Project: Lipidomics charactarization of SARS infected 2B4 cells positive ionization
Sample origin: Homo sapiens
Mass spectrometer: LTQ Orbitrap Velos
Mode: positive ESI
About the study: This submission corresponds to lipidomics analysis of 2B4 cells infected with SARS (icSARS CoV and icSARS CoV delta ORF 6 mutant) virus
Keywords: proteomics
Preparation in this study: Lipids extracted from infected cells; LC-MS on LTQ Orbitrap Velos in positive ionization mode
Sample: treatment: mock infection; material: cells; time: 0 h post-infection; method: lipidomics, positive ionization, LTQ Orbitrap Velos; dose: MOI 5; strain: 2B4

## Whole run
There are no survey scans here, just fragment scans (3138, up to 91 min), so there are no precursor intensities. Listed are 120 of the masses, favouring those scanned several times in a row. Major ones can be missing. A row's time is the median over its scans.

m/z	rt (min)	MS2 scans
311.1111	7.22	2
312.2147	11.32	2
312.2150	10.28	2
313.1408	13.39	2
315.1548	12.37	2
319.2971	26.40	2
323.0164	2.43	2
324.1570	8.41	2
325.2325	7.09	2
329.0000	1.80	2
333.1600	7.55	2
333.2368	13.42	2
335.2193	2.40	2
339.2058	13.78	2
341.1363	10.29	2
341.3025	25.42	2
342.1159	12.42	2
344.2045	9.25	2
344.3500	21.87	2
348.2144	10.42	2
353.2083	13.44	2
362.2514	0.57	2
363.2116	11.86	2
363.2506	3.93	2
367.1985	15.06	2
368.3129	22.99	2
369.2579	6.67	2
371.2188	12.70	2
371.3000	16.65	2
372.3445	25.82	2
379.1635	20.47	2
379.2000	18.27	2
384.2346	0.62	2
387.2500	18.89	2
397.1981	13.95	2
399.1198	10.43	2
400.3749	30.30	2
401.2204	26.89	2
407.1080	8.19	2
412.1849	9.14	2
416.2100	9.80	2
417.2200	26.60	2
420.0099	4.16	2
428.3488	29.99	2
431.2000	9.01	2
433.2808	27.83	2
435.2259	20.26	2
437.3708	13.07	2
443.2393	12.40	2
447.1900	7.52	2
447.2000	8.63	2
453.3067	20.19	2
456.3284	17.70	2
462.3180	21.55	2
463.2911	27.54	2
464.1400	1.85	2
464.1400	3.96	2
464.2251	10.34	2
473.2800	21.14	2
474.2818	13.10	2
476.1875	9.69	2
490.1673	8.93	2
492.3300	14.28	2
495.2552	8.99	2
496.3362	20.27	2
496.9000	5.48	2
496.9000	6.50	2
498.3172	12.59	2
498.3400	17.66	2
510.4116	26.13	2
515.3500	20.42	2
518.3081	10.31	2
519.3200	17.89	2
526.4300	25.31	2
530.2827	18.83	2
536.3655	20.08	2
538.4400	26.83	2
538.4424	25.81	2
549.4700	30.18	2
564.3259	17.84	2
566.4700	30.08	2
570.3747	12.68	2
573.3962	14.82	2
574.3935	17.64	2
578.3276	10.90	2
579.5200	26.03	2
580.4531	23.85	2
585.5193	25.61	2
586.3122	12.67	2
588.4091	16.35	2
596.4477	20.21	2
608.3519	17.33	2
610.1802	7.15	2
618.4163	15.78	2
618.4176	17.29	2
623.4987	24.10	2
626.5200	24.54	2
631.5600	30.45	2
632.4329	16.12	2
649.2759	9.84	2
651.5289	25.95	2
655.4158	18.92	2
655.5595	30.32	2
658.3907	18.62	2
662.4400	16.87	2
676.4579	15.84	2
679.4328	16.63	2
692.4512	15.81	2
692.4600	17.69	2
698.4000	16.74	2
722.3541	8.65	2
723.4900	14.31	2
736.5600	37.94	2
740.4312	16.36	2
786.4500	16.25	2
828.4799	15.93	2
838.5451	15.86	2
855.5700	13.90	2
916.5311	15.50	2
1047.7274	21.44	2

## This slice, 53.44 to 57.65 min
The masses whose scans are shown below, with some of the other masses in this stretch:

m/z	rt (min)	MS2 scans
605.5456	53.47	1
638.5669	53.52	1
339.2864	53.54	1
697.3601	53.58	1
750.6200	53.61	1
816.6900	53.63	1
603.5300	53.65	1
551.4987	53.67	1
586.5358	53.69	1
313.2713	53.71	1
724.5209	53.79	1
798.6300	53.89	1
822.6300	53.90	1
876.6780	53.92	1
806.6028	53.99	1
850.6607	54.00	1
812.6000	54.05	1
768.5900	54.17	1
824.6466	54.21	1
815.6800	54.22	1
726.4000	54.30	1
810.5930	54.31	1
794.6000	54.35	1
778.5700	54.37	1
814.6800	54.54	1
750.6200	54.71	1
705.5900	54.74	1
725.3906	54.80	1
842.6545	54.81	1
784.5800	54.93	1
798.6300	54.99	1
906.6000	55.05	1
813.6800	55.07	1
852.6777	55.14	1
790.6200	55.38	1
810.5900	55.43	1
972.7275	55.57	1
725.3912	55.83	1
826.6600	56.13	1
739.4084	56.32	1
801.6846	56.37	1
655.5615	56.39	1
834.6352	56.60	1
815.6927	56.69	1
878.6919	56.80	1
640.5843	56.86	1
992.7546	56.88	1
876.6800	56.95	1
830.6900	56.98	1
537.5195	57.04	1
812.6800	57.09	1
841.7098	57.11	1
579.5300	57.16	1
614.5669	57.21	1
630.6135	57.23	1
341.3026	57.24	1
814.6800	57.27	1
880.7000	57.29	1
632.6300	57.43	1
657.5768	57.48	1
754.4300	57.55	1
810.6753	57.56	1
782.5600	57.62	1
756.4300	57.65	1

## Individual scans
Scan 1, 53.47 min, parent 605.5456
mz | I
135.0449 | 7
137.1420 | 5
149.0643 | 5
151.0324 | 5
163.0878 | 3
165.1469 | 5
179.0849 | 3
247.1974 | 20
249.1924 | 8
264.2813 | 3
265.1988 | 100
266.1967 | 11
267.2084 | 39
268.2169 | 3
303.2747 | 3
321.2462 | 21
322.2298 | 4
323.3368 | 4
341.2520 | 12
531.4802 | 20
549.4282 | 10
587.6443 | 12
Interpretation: Composition C39H73O4+; not identified further. A better scan would help confirm this.

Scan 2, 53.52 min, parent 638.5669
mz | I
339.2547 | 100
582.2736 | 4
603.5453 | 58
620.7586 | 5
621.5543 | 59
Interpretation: Ion formula probably C39H76NO5+. A better scan would help confirm this. Some main peaks are unassigned, so the spectrum may be mixed.

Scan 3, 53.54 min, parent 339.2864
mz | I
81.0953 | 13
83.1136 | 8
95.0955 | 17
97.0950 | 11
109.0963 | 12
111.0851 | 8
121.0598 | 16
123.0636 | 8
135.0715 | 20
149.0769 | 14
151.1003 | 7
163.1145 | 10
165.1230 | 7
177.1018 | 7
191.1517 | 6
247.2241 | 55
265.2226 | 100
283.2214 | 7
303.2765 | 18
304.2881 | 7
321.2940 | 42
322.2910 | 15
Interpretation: Ion formula probably C21H39O3+. A better scan would help confirm this. Some main peaks are unassigned, so the spectrum may be mixed.

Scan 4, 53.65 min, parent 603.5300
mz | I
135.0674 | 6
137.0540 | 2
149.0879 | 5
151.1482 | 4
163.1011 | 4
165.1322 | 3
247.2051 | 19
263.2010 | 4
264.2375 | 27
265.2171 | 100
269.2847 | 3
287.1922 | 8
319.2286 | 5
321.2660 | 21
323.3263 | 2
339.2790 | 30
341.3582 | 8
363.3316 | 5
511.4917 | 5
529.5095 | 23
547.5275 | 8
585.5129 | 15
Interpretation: Ion formula probably C39H71O4+. A better scan would help confirm this.

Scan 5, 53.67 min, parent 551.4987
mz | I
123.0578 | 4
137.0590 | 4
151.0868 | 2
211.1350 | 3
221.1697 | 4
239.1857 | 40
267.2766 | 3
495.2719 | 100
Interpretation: Composition C35H67O4+; not identified further. A better scan would help confirm this.

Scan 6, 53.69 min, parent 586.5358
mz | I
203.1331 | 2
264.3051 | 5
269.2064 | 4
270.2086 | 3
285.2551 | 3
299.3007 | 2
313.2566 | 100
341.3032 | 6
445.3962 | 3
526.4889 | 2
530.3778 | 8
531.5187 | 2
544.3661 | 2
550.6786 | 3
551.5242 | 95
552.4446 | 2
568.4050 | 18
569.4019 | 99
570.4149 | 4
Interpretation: Ion formula probably C35H72NO5+. Some main peaks are unassigned, so the spectrum may be mixed.

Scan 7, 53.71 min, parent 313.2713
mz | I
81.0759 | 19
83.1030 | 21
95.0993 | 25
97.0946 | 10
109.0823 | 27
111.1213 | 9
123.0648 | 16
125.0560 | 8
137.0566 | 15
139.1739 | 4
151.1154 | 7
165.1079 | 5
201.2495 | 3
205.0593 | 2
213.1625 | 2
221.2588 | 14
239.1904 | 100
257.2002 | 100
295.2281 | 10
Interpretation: Ion formula probably C19H37O3+. A better scan would help confirm this. Some main peaks are unassigned, so the spectrum may be mixed.

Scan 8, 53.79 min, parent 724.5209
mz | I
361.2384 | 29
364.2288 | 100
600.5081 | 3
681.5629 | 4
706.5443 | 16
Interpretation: Ion formula probably C41H75NO7P+. Class: Glycerophospholipids. A better scan would help confirm this.
Assigned peaks:
- 361.2384 = C25H31NO+•

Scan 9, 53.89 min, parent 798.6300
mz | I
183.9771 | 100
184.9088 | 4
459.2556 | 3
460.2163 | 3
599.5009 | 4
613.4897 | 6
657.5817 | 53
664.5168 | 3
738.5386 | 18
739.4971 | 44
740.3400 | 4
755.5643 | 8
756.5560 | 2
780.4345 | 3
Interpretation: Ion formula probably C46H89NO7P+. A better scan would help confirm this.

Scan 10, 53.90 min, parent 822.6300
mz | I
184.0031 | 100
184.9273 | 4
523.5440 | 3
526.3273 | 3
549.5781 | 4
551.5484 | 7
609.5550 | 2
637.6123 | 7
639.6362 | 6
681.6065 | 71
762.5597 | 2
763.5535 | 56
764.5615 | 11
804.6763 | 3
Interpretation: Composition C48H89NO7P+; not identified further. A better scan would help confirm this.

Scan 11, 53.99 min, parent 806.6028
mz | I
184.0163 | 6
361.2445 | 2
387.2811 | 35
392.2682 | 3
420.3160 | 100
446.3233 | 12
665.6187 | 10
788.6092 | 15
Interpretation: Ion formula probably C47H85NO7P+. A better scan would help confirm this.

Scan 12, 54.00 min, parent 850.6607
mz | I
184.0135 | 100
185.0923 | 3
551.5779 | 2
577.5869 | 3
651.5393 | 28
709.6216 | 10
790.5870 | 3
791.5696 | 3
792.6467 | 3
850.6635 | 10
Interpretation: Tentatively the lipid PC 42:3 (C50H94NO8P, [M+H-H2O]+). A better scan would help confirm this.
Assigned peaks:
- 850.6635 = C50H93NO7P+ (precursor)
- 709.6216 = C44H86O4P+

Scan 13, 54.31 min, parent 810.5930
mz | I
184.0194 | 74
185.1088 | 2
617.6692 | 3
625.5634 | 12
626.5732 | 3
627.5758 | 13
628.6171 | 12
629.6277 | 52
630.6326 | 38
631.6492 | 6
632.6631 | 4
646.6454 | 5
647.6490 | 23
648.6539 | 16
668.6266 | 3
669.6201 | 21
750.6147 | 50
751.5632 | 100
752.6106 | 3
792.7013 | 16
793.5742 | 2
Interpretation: Ion formula probably C46H85NO8P+. A better scan would help confirm this.

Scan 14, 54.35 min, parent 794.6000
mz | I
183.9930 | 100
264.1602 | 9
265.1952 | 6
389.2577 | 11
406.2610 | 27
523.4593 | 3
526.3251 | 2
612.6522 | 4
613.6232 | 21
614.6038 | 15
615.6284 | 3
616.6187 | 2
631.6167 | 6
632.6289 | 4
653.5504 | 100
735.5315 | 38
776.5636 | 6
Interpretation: C46H85NO7P+; most likely C46H84NO7P as [M+H]+. No structure assigned. A better scan would help confirm this.
Assigned peaks:
- 632.6289 = C42H82NO2+
- 614.6038 = C38H80NO4+
- 613.6232 = C43H81O+

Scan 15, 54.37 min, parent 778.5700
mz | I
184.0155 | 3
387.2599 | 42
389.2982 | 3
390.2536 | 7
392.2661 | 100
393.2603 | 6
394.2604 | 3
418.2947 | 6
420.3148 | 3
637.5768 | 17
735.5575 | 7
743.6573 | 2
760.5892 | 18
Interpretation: Composition C45H81NO7P+; not identified further. Class: Glycerophospholipids. A better scan would help confirm this.

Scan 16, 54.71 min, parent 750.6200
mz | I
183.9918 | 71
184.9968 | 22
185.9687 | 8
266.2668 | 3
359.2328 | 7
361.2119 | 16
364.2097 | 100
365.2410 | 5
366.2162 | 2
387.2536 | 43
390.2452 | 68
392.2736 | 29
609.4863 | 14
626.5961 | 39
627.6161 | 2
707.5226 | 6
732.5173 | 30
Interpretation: Ion formula probably C45H84NO7+. A better scan would help confirm this.
Assigned peaks:
- 626.5961 = C43H78O2+•
- 390.2452 = C19H36NO7+
- 364.2097 = C20H30NO5+
- 361.2119 = C25H29O2+
- 359.2328 = C26H31O+

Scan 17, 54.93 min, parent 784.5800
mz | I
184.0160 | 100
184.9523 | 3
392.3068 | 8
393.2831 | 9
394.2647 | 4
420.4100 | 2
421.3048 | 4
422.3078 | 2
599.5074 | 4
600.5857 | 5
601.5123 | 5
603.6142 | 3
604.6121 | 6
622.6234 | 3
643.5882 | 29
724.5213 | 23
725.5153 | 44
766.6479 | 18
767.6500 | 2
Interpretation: Ion formula probably C44H83NO8P+.

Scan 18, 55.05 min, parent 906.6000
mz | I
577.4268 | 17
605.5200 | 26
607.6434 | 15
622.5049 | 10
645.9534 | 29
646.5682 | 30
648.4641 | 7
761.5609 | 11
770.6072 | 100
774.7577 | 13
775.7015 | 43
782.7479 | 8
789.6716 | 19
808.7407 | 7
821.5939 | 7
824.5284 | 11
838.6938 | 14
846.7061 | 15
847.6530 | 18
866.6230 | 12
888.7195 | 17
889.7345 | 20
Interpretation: Ion formula probably C47H89NO13P+.

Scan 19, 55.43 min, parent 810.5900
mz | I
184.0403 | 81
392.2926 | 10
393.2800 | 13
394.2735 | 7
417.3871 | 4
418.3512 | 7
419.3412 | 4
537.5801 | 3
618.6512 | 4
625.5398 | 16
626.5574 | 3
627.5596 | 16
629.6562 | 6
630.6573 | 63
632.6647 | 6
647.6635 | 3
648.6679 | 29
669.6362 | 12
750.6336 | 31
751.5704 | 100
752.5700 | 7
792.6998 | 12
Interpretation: Ion formula probably C46H85NO8P+. A better scan would help confirm this.

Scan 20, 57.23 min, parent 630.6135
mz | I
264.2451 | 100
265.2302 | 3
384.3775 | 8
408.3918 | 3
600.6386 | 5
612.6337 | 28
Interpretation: Ion formula probably C42H80NO2+. A better scan would help confirm this.

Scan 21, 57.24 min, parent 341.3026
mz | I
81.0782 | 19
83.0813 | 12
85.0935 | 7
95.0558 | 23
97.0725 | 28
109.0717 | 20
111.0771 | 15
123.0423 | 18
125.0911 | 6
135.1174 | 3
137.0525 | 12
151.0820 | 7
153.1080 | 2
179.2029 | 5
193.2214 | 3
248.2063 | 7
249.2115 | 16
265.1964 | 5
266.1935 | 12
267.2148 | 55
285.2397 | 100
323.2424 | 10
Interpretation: Ion formula probably C21H41O3+. Some main peaks are unassigned, so the spectrum may be mixed.

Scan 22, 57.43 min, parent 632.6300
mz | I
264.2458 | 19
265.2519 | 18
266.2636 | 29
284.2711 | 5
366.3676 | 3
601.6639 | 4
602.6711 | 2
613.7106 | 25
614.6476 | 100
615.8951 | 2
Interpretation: Ion formula probably C42H82NO2+. A better scan would help confirm this. Some main peaks are unassigned, so the spectrum may be mixed.

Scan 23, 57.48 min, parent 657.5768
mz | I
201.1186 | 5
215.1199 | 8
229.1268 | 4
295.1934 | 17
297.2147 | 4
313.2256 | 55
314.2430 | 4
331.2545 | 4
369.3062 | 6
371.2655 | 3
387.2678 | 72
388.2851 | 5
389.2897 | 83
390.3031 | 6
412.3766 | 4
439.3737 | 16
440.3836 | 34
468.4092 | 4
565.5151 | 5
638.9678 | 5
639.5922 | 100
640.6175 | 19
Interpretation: Composition C43H77O4+; not identified further. A better scan would help confirm this. Some main peaks are unassigned, so the spectrum may be mixed.

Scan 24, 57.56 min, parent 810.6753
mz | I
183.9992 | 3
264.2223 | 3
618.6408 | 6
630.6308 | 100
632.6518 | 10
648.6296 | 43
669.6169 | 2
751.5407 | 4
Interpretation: Composition C48H92NO8+; not identified further. A better scan would help confirm this.

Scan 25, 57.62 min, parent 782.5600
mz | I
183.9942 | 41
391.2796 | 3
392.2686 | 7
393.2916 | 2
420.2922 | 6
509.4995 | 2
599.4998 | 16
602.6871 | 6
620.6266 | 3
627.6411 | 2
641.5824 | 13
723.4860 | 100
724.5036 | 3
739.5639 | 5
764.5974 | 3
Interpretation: Probably PC 34:1, C42H82NO8P, as [M+Na]+. A better scan would help confirm this.
Assigned peaks:
- 723.4860 = C39H73NaO8P+ (loss of C3H9N)

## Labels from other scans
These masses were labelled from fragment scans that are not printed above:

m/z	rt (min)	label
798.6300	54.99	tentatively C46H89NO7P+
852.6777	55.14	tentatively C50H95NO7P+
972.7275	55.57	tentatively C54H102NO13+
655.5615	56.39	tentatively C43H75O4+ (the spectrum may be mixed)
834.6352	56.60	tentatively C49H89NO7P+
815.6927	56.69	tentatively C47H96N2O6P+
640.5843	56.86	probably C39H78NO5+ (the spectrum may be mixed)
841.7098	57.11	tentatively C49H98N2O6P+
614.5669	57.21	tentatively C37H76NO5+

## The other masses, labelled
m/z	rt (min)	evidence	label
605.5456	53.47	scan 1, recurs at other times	probably C39H73O4+ (perhaps background, or a peak's tail)
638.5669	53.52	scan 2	tentatively C39H76NO5+ (the spectrum may be mixed)
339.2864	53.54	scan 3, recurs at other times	tentatively C21H39O3+ (the spectrum may be mixed) (perhaps background, or a peak's tail)
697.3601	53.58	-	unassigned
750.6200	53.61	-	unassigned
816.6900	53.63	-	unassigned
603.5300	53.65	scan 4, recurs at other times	tentatively C39H71O4+ (perhaps background, or a peak's tail)
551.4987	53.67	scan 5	probably C35H67O4+
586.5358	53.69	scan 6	tentatively C35H72NO5+ (the spectrum may be mixed)
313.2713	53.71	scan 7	tentatively C19H37O3+ (the spectrum may be mixed)
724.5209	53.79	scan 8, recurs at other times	tentatively C41H75NO7P+ (perhaps background, or a peak's tail)
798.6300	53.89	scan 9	tentatively C46H89NO7P+
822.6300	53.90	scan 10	probably C48H89NO7P+
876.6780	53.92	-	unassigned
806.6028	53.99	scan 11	tentatively C47H85NO7P+
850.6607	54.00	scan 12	tentatively PC 42:3, C50H94NO8P [M+H-H2O]+
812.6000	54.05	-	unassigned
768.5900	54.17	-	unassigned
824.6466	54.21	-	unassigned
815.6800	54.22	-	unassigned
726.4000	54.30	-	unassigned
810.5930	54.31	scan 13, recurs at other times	tentatively C46H85NO8P+ (perhaps background, or a peak's tail)
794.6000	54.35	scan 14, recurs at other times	probably C46H84NO7P [M+H]+ (perhaps background, or a peak's tail)
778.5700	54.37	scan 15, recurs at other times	probably C45H81NO7P+ (perhaps background, or a peak's tail)
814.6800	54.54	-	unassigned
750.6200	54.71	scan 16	tentatively C45H84NO7+
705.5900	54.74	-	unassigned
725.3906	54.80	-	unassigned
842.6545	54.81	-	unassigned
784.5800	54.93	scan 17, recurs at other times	tentatively C44H83NO8P+ (perhaps background, or a peak's tail)
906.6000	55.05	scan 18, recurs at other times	tentatively C47H89NO13P+ (perhaps background, or a peak's tail)
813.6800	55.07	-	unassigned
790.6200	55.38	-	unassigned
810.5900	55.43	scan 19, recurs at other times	tentatively C46H85NO8P+ (perhaps background, or a peak's tail)
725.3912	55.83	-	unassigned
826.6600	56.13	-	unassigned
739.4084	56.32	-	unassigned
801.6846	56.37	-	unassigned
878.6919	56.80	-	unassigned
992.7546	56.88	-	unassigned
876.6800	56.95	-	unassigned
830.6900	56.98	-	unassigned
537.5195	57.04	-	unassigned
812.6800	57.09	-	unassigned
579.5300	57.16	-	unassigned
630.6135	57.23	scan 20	tentatively C42H80NO2+
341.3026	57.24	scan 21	tentatively C21H41O3+ (the spectrum may be mixed)
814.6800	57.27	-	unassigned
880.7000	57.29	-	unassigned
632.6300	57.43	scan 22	tentatively C42H82NO2+ (the spectrum may be mixed)
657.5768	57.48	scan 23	probably C43H77O4+ (the spectrum may be mixed)
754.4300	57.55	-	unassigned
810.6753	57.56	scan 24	probably C48H92NO8+
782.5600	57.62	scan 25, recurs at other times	likely PC 34:1, C42H82NO8P [M+Na]+ (perhaps background, or a peak's tail)
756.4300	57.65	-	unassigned